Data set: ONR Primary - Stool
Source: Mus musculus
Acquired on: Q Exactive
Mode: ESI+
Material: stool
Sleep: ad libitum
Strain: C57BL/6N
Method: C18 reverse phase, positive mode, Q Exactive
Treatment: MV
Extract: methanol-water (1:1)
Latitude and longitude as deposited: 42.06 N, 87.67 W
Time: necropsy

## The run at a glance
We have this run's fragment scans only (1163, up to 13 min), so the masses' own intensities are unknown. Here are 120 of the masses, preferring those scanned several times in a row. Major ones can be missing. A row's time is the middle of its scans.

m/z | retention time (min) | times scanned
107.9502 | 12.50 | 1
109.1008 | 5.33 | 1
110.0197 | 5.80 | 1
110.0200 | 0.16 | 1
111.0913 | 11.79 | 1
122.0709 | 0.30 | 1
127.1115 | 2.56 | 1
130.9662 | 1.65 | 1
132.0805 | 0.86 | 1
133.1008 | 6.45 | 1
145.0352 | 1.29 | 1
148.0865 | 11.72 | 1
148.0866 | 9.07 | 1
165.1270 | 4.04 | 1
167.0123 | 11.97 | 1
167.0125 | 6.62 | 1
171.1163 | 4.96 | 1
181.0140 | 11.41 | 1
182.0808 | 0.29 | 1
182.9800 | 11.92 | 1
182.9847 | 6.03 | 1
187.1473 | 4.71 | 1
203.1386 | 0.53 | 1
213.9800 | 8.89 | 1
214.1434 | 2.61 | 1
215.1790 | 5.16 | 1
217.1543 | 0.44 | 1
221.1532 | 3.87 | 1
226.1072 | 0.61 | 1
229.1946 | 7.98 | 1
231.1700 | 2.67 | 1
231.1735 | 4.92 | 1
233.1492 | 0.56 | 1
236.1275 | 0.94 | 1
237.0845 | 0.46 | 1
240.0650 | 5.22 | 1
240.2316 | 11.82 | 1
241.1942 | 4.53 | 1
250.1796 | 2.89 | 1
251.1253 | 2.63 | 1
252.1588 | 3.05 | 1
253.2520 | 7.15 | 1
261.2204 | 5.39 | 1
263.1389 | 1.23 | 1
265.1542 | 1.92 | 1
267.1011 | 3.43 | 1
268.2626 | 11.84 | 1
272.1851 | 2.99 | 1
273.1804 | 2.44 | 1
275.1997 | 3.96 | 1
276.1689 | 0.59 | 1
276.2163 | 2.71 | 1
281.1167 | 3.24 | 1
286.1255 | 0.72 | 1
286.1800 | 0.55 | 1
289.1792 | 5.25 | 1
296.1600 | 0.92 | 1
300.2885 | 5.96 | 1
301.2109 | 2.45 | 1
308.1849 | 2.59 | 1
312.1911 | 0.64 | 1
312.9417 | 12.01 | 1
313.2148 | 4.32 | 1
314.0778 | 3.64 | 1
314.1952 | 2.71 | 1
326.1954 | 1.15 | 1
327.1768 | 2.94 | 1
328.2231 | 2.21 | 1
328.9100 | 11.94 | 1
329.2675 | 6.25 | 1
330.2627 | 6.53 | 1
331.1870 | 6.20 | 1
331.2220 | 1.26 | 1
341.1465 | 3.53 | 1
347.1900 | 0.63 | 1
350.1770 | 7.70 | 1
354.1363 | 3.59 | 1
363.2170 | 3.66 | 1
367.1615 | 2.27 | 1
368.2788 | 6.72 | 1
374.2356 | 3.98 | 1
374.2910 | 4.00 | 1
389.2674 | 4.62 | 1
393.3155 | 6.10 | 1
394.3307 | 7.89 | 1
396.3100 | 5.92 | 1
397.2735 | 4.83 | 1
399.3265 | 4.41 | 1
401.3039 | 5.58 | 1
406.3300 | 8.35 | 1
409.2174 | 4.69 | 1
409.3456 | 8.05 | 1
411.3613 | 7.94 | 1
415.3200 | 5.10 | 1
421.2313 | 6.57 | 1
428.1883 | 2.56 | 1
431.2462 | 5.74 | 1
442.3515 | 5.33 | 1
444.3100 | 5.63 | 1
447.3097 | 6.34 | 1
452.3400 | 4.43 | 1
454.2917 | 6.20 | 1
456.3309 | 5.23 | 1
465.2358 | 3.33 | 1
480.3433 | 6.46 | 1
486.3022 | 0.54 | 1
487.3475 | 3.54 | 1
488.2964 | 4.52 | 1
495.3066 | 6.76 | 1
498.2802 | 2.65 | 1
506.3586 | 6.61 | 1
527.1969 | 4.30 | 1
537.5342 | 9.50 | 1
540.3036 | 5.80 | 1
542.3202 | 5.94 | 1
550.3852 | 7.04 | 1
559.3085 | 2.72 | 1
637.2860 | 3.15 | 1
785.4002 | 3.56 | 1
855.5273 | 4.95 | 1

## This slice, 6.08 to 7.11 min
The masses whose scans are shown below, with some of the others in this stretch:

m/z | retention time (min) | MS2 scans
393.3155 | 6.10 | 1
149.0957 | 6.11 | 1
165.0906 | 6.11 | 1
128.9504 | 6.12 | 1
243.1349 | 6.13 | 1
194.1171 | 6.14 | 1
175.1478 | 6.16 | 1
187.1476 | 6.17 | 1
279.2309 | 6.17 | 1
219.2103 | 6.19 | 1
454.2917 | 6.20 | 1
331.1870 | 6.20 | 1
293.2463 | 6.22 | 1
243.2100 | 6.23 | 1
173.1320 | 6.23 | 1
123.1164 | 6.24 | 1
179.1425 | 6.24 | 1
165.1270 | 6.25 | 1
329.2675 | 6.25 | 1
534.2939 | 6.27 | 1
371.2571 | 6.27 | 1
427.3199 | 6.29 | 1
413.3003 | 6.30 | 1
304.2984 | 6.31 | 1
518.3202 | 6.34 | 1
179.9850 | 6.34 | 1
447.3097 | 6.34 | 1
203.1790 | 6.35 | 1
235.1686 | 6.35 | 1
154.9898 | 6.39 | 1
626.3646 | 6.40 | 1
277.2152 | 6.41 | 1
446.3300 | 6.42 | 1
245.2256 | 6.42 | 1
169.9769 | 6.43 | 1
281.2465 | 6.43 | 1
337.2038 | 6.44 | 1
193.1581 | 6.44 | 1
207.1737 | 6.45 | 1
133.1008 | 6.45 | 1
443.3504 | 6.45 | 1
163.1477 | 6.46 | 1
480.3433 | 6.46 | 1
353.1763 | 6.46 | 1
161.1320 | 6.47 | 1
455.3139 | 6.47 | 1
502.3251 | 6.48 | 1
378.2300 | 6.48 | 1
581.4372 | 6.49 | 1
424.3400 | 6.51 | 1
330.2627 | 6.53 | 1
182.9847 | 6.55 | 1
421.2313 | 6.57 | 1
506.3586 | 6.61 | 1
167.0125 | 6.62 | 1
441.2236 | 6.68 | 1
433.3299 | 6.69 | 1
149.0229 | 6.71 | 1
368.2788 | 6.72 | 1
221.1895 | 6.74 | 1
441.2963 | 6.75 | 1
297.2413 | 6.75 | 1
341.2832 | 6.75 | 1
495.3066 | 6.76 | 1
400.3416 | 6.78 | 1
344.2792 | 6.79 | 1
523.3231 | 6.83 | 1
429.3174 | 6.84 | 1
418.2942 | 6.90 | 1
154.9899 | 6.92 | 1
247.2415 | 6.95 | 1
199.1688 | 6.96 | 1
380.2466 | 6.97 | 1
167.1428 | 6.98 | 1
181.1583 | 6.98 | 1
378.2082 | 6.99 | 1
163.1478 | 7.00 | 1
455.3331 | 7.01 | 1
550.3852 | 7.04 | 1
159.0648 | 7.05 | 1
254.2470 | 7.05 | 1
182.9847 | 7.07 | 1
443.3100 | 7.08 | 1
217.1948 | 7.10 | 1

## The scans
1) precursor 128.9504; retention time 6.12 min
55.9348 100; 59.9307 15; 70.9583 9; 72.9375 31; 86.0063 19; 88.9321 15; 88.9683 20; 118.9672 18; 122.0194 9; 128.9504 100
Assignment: Likely inorganic or metal-containing ion.

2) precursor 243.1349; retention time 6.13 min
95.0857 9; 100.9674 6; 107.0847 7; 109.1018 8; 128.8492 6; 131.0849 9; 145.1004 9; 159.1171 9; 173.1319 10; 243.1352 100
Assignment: Tentative composition C14H20NaO2+. This scan alone may not settle the call.
Fragment ions:
  95.0857 = C7H11+
  107.0847 = C8H11+
  109.1018 = C8H13+
  131.0849 = C10H11+
  145.1004 = C11H13+ loss of C3H7NaO2
  159.1171 = C12H15+ loss of C2H5NaO2
  173.1319 = C13H17+ loss of CH3NaO2
  243.1352 = C14H20NaO2+ (precursor)
Ranked candidates for C14H20O2 [M+Na]+:
  2-Phenylethyl hexanoate, CCCCCC(=O)OCCc1ccccc1 15%
  something else 85%

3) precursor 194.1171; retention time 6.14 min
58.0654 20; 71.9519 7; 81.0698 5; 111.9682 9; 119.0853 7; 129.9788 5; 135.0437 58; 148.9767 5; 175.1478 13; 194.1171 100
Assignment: Ion C11H16NO2+, likely [M]+ of C11H16NO2; structure open.
Fragment ions:
  58.0654 = C3H8N+
  81.0698 = C6H9+
  119.0853 = C9H11+ loss of C2H5NO2
  135.0437 = C8H7O2+ loss of C3H9N
  194.1171 = C11H16NO2+ (precursor)
Ranked candidates for C11H16NO2 [M]+:
  (4-carboxyphenyl)methyl-trimethylazanium, C[N+](C)(C)Cc1ccc(C(=O)O)cc1 53%
  something else 47%

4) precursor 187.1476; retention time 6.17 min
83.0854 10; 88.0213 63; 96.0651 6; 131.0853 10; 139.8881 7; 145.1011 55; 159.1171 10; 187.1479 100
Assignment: The ion is C14H19+.
Fragment ions:
  83.0854 = C6H11+
  131.0853 = C10H11+ loss of C4H8
  145.1011 = C11H13+ loss of C3H6
  159.1171 = C12H15+ loss of C2H4
  187.1479 = C14H19+ (precursor)

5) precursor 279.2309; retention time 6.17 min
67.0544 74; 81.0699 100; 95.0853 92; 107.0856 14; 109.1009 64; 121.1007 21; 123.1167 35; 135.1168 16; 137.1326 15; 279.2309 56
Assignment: The ion is C18H31O2+. Likely class: Fatty Acyls.
Fragment ions:
  67.0544 = C5H7+
  81.0699 = C6H9+
  95.0853 = C7H11+
  107.0856 = C8H11+
  109.1009 = C8H13+
  121.1007 = C9H13+
  123.1167 = C9H15+
  135.1168 = C10H15+
  137.1326 = C10H17+
  279.2309 = C18H31O2+ (precursor)

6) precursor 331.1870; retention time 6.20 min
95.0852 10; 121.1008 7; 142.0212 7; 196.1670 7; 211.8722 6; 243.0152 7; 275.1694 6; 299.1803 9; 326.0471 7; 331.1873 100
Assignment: Tentative composition C18H28NaO4+.

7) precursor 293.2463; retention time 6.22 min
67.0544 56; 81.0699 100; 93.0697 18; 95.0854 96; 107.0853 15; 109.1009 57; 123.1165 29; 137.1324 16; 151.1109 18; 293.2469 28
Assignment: Tentatively the lipid FA 18:3 methyl ester (C19H32O2, [M+H]+).
Fragment ions:
  67.0544 = C5H7+
  81.0699 = C6H9+
  93.0697 = C7H9+
  95.0854 = C7H11+
  107.0853 = C8H11+
  109.1009 = C8H13+
  123.1165 = C9H15+
  137.1324 = C10H17+
  151.1109 = C10H15O+
  293.2469 = C19H33O2+ (precursor)

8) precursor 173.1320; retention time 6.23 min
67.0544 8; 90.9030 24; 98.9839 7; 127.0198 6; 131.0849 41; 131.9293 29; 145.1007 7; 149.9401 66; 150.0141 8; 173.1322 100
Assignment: The ion is C13H17+. This scan alone may not settle the call.

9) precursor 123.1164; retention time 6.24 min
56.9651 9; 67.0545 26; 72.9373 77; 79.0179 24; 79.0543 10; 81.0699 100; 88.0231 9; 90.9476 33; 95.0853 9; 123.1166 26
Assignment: The ion is C9H15+. This scan alone may not settle the call.
Fragment ions:
  67.0545 = C5H7+ loss of C4H8
  79.0543 = C6H7+ loss of C3H8
  81.0699 = C6H9+ loss of C3H6
  95.0853 = C7H11+ loss of C2H4
  123.1166 = C9H15+ (precursor)

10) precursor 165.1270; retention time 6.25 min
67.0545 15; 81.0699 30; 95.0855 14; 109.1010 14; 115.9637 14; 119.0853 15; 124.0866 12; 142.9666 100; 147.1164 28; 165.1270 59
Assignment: The ion is C11H17O+.
Fragment ions:
  67.0545 = C5H7+ loss of C6H10O
  81.0699 = C6H9+ loss of C5H8O
  95.0855 = C7H11+ loss of C4H6O
  109.1010 = C8H13+ loss of C3H4O
  119.0853 = C9H11+ loss of C2H6O
  147.1164 = C11H15+ loss of H2O
  165.1270 = C11H17O+ (precursor)

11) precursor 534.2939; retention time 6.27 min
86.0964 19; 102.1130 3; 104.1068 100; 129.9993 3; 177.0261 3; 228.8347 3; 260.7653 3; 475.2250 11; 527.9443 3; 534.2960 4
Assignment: Probably LPC 16:0, C24H50NO7P, as [M+K]+.
Fragment ions:
  86.0964 = C5H12N+
  104.1068 = C5H14NO+
  534.2960 = C24H50KNO7P+ (precursor)

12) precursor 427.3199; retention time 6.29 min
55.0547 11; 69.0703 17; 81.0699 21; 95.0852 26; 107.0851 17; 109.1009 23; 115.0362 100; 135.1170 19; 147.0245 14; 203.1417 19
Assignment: Tentative composition C28H43O3+.
Fragment ions:
  55.0547 = C4H7+
  69.0703 = C5H9+
  81.0699 = C6H9+
  95.0852 = C7H11+
  107.0851 = C8H11+
  109.1009 = C8H13+
  135.1170 = C10H15+
  203.1417 = C14H19O+
Ranked candidates:
  CC(C)C(C)C=CC(C)C1CCC2C1(C)CCC1C23C=CC2(CC4(O)OC4CC12C)O3 as [M+H]+ 11%
  CC(C)C(C)C=CC(C)C1CCC2C3=CC(O)C45CC(O)CCC4(C)C3(CCC21C)OO5 as [M+H-H2O]+ 8%
  C=C(O)C(C)CCCC(C)C1C(=O)CC2C3CC=C4CC(=O)CCC4(C)C3CCC21C as [M+H]+ 6%
  CC(C)C(C)C=CC(C)C1CC=C2C3=C(CCC21C)C1(C)CCC(O)CC1(O)C(=O)C3 as [M+H]+ 5%
  something else 70%

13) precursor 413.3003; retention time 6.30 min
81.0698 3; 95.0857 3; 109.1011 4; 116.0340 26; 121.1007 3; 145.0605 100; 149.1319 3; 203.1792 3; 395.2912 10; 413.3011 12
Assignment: Ion C22H41N2O5+, likely [M+H]+ of C22H40N2O5; structure open. Likely class: Carboxylic acids and derivatives. This scan alone may not settle the call.
Fragment ions:
  116.0340 = C4H6NO3+
  145.0605 = C5H9N2O3+
  395.2912 = C22H39N2O4+ loss of H2O
  413.3011 = C22H41N2O5+ (precursor)

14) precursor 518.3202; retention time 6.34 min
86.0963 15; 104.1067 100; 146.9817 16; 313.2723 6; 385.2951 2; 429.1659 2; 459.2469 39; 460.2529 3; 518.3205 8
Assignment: Comes out with scan 11, and together they fit one molecule, C24H50NO7P, as [M+K]+ there and [M+Na]+ here. C24H50NO7P, seen as [M+Na]+: LPC 16:0. The spectrum gives chain length, not branching or attachment site.
Fragment ions:
  86.0963 = C5H12N+
  104.1067 = C5H14NO+
  146.9817 = C2H5NaO4P+
  313.2723 = C19H37O3+
  459.2469 = C21H41NaO7P+ loss of C3H9N
  518.3205 = C24H50NNaO7P+ (precursor)

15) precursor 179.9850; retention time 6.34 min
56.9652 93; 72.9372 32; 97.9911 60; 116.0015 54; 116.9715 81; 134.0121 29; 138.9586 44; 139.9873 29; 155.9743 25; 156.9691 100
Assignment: Likely inorganic or metal-containing ion.

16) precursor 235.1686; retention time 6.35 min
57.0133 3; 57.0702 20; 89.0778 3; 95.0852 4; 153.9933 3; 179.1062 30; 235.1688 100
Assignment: Likely 3,5-Ditert-butyl-4-hydroxybenzaldehyde, CC(C)(C)c1cc(C=O)cc(C(C)(C)C)c1O (C15H22O2, [M+H]+).
Fragment ions:
  57.0702 = C4H9+ from *C(C)(C)C
  95.0852 = C7H11+
  179.1062 = C11H15O2+ from *c1cc(C=O)cc(C(C)(C)C)c1O
  235.1688 = C15H23O2+ (precursor)
Ranked candidates for C15H22O2 [M+H]+:
  3,5-Ditert-butyl-4-hydroxybenzaldehyde, CC(C)(C)c1cc(C=O)cc(C(C)(C)C)c1O 87%
  3,5-Di-tert-butylsalicylaldehyde, CC(C)(C)c1cc(C=O)c(O)c(C(C)(C)C)c1 6%
  something else 7%

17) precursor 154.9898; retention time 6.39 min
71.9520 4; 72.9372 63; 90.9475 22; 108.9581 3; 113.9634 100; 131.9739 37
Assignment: Likely inorganic or metal-containing ion.

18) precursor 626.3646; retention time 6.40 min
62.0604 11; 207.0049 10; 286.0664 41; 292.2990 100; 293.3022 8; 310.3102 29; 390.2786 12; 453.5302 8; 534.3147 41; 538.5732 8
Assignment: Tentative composition C29H57NO11P+.
Fragment ions:
  62.0604 = C2H8NO+
  207.0049 = C6H8O6P+
  286.0664 = C12H14O8+•
  292.2990 = C20H38N+
  310.3102 = C20H40NO+

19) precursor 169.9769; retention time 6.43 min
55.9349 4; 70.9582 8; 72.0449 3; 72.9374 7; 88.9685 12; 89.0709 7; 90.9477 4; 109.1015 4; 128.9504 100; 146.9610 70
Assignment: Likely inorganic or metal-containing ion.

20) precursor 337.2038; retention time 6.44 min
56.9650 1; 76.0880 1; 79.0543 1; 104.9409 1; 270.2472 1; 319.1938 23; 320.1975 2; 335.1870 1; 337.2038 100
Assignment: Formula candidates: C19H30ClN2O+, score 0.17. Neutral losses: H2O to 319.1938.

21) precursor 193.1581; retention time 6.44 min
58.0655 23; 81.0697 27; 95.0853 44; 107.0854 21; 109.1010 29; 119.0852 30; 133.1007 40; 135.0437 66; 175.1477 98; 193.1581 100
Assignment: Ion C13H21O+, likely [M+H]+ of C13H20O; structure open.
Fragment ions:
  81.0697 = C6H9+
  95.0853 = C7H11+ loss of C6H10O
  107.0854 = C8H11+ loss of C5H10O
  109.1010 = C8H13+ loss of C5H8O
  119.0852 = C9H11+ loss of C4H10O
  133.1007 = C10H13+ loss of C3H8O
  175.1477 = C13H19+ loss of H2O
  193.1581 = C13H21O+ (precursor)

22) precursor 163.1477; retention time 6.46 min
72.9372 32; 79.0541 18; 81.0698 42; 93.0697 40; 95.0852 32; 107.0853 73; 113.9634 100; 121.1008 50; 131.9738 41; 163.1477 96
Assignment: The ion is C12H19+.
Fragment ions:
  79.0541 = C6H7+ loss of C6H12
  81.0698 = C6H9+ loss of C6H10
  93.0697 = C7H9+ loss of C5H10
  95.0852 = C7H11+ loss of C5H8
  107.0853 = C8H11+ loss of C4H8
  121.1008 = C9H13+ loss of C3H6
  163.1477 = C12H19+ (precursor)

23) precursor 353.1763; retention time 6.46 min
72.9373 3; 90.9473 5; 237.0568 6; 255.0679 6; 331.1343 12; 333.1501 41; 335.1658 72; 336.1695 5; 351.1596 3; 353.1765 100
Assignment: The ion is C20H22FN4O+. This scan alone may not settle the call.
Fragment ions:
  237.0568 = C13H6FN4+
  255.0679 = C13H8FN4O+ loss of C7H14
  335.1658 = C20H20FN4+ loss of H2O
  353.1765 = C20H22FN4O+ (precursor)

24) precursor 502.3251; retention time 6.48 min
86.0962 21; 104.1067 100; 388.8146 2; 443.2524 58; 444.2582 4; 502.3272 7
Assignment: Ion C24H50NNaO6P+, likely [M+Na]+ of C24H50NO6P; structure open. Likely class: Glycerophospholipids.
Fragment ions:
  86.0962 = C5H12N+
  104.1067 = C5H14NO+
  443.2524 = C21H41NaO6P+ loss of C3H9N
  502.3272 = C24H50NNaO6P+ (precursor)

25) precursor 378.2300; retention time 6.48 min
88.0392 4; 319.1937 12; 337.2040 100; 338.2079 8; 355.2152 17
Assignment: Formula candidates: C18H36NO5S+, score 0.34.

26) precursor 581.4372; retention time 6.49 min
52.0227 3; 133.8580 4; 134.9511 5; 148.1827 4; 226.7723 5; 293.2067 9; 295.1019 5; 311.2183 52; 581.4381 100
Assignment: Tentative composition C32H62NaO7+.
Fragment ions:
  293.2067 = C16H30NaO3+
  311.2183 = C16H32NaO4+
  581.4381 = C32H62NaO7+ (precursor)
Ranked candidates for C32H62O7 [M+Na]+:
  CCCCCCCCOC1(C(C)OC(C)C2(OCCCCCCCC)CCC(COC)O2)CCC(COC)O1 11%
  something else 89%

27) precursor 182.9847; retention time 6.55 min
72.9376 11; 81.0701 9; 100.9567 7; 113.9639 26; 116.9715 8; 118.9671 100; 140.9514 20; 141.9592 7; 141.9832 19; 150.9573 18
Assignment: Likely inorganic or metal-containing ion.

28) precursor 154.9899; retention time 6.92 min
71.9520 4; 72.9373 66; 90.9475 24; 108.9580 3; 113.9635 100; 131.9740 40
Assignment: Likely inorganic or metal-containing ion.

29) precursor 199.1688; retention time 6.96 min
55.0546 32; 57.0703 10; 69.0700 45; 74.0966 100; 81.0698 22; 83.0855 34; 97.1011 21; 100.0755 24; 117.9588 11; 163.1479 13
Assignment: Ion C12H23O2+, likely [M+H]+ of C12H22O2; structure open.
Fragment ions:
  55.0546 = C4H7+
  57.0703 = C4H9+
  69.0700 = C5H9+
  81.0698 = C6H9+
  83.0855 = C6H11+
  97.1011 = C7H13+
  163.1479 = C12H19+ loss of 2 H2O

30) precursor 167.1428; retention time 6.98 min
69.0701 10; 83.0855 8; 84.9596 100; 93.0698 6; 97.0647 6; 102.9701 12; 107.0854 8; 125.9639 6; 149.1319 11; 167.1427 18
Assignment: The ion is C11H19O+. Some main peaks are unassigned, so the spectrum may be mixed.

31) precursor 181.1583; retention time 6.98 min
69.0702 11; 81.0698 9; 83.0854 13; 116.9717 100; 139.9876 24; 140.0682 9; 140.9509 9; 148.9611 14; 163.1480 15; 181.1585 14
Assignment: The ion is C12H21O+. Some main peaks are unassigned, so the spectrum may be mixed.

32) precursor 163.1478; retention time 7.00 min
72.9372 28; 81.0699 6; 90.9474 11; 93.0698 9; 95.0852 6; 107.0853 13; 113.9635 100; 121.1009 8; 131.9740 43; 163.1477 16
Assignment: The ion is C12H19+. This scan alone may not settle the call. Some main peaks are unassigned, so the spectrum may be mixed.

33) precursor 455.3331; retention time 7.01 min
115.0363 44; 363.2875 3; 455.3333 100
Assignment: Ion C24H48NaO6+, likely [M+Na]+ of C24H48O6; structure open.
Fragment ions:
  115.0363 = C3H8NaO3+
  455.3333 = C24H48NaO6+ (precursor)

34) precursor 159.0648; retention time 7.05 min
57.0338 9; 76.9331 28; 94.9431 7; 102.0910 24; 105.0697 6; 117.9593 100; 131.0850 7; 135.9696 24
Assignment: Likely inorganic or metal-containing ion. This scan alone may not settle the call.

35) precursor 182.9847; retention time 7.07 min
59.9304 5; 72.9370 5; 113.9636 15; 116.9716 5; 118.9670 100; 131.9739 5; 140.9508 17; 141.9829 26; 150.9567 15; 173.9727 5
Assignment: Likely inorganic or metal-containing ion.

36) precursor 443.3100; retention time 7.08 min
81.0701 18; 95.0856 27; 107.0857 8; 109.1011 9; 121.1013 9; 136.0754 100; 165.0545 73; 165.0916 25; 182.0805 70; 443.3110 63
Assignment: Small ions: 136.0754 C8H10NO+, 121.1013 C9H13+, 109.1011 C8H13+, 107.0857 C8H11+, 95.0856 C7H11+, 81.0701 C6H9+.

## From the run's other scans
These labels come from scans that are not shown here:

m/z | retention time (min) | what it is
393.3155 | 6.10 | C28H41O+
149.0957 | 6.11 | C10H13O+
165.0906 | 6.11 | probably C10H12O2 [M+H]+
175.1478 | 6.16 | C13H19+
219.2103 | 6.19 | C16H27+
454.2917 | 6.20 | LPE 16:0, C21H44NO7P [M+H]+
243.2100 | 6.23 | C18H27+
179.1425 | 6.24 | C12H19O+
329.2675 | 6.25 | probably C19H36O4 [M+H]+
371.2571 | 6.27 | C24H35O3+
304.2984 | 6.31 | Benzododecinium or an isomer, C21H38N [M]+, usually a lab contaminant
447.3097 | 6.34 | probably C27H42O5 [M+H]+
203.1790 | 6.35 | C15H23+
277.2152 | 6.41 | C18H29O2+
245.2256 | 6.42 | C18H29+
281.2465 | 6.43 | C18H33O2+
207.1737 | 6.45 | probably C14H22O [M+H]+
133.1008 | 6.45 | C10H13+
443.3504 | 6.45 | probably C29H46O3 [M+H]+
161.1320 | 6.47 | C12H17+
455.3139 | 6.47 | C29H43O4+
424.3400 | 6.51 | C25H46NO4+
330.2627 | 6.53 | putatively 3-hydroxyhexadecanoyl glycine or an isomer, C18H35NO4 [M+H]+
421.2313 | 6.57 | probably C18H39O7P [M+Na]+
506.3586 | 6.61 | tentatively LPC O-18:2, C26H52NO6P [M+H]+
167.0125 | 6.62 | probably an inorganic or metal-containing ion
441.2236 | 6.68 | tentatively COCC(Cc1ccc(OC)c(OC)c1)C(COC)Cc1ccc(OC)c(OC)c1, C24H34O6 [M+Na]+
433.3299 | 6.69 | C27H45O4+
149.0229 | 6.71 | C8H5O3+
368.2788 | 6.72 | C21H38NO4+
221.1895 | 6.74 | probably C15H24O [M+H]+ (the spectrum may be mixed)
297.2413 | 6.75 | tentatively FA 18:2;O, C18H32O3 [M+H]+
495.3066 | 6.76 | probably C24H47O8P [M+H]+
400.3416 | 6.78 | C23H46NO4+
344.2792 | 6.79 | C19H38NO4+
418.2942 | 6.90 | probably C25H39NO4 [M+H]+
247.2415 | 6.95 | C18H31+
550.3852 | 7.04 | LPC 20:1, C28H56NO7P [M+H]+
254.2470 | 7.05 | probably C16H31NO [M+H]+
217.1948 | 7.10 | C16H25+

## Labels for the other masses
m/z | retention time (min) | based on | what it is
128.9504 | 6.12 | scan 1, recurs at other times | probably an inorganic or metal-containing ion (perhaps background, or a peak's tail)
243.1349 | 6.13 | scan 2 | tentatively C14H20NaO2+
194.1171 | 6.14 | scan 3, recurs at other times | probably C11H16NO2 [M]+ (perhaps background, or a peak's tail)
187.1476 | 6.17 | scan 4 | C14H19+
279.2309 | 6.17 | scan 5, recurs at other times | C18H31O2+ (perhaps background, or a peak's tail)
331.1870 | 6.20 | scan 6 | tentatively C18H28NaO4+
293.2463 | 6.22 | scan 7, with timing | tentatively FA 18:3 methyl ester, C19H32O2 [M+H]+, though it may just be [M+H-2H2O]+ of the molecule that gives 329.2675 (C19H36O4)
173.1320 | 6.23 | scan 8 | probably C13H17+
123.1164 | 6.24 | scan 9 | probably C9H15+
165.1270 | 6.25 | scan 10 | C11H17O+
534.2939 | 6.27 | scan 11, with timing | probably [M+K]+ of the molecule that gives 518.3202 (putatively LPC 16:0)
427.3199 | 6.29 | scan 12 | tentatively C28H43O3+
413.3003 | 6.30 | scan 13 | probably C22H40N2O5 [M+H]+
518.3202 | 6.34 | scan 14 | putatively LPC 16:0, C24H50NO7P [M+Na]+
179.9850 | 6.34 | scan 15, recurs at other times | probably an inorganic or metal-containing ion (perhaps background, or a peak's tail)
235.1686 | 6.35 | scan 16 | likely 3,5-Ditert-butyl-4-hydroxybenzaldehyde, C15H22O2 [M+H]+, usually a lab contaminant
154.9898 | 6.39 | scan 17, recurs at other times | probably an inorganic or metal-containing ion (perhaps background, or a peak's tail)
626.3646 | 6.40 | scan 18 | tentatively C29H57NO11P+
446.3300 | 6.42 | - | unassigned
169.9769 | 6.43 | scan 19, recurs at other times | probably an inorganic or metal-containing ion (perhaps background, or a peak's tail)
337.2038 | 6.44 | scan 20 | unassigned
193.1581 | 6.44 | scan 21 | probably C13H20O [M+H]+
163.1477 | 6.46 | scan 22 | C12H19+
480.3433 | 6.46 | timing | probably [M+H]+ of the molecule that gives 502.3251 (C24H50NO6P)
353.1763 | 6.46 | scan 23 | probably C20H22FN4O+
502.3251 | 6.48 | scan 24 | probably C24H50NO6P [M+Na]+
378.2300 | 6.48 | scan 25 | unassigned
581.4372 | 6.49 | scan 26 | tentatively C32H62NaO7+
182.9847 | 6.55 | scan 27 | probably an inorganic or metal-containing ion
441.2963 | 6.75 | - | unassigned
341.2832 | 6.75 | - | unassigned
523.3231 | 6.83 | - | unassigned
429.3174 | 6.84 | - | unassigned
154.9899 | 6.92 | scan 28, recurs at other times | probably an inorganic or metal-containing ion (perhaps background, or a peak's tail)
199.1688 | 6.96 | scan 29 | probably C12H22O2 [M+H]+
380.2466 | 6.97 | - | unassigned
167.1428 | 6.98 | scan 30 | probably C11H19O+ (the spectrum may be mixed)
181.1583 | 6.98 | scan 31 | probably C12H21O+ (the spectrum may be mixed)
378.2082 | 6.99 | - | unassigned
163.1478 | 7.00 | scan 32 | probably C12H19+ (the spectrum may be mixed)
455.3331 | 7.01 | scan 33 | probably C24H48O6 [M+Na]+
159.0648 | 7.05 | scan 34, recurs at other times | probably an inorganic or metal-containing ion (perhaps background, or a peak's tail)
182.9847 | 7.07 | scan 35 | probably an inorganic or metal-containing ion
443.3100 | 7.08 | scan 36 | unassigned

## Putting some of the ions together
- At 6.34 min, 2 masses probably come from one molecule, putatively LPC 16:0 (C24H50NO7P): 518.3202 [M+Na]+ and 534.2939 [M+K]+.
- At 6.48 min, 2 masses probably come from one molecule, C24H50NO6P: 502.3251 [M+Na]+ and 480.3433 [M+H]+.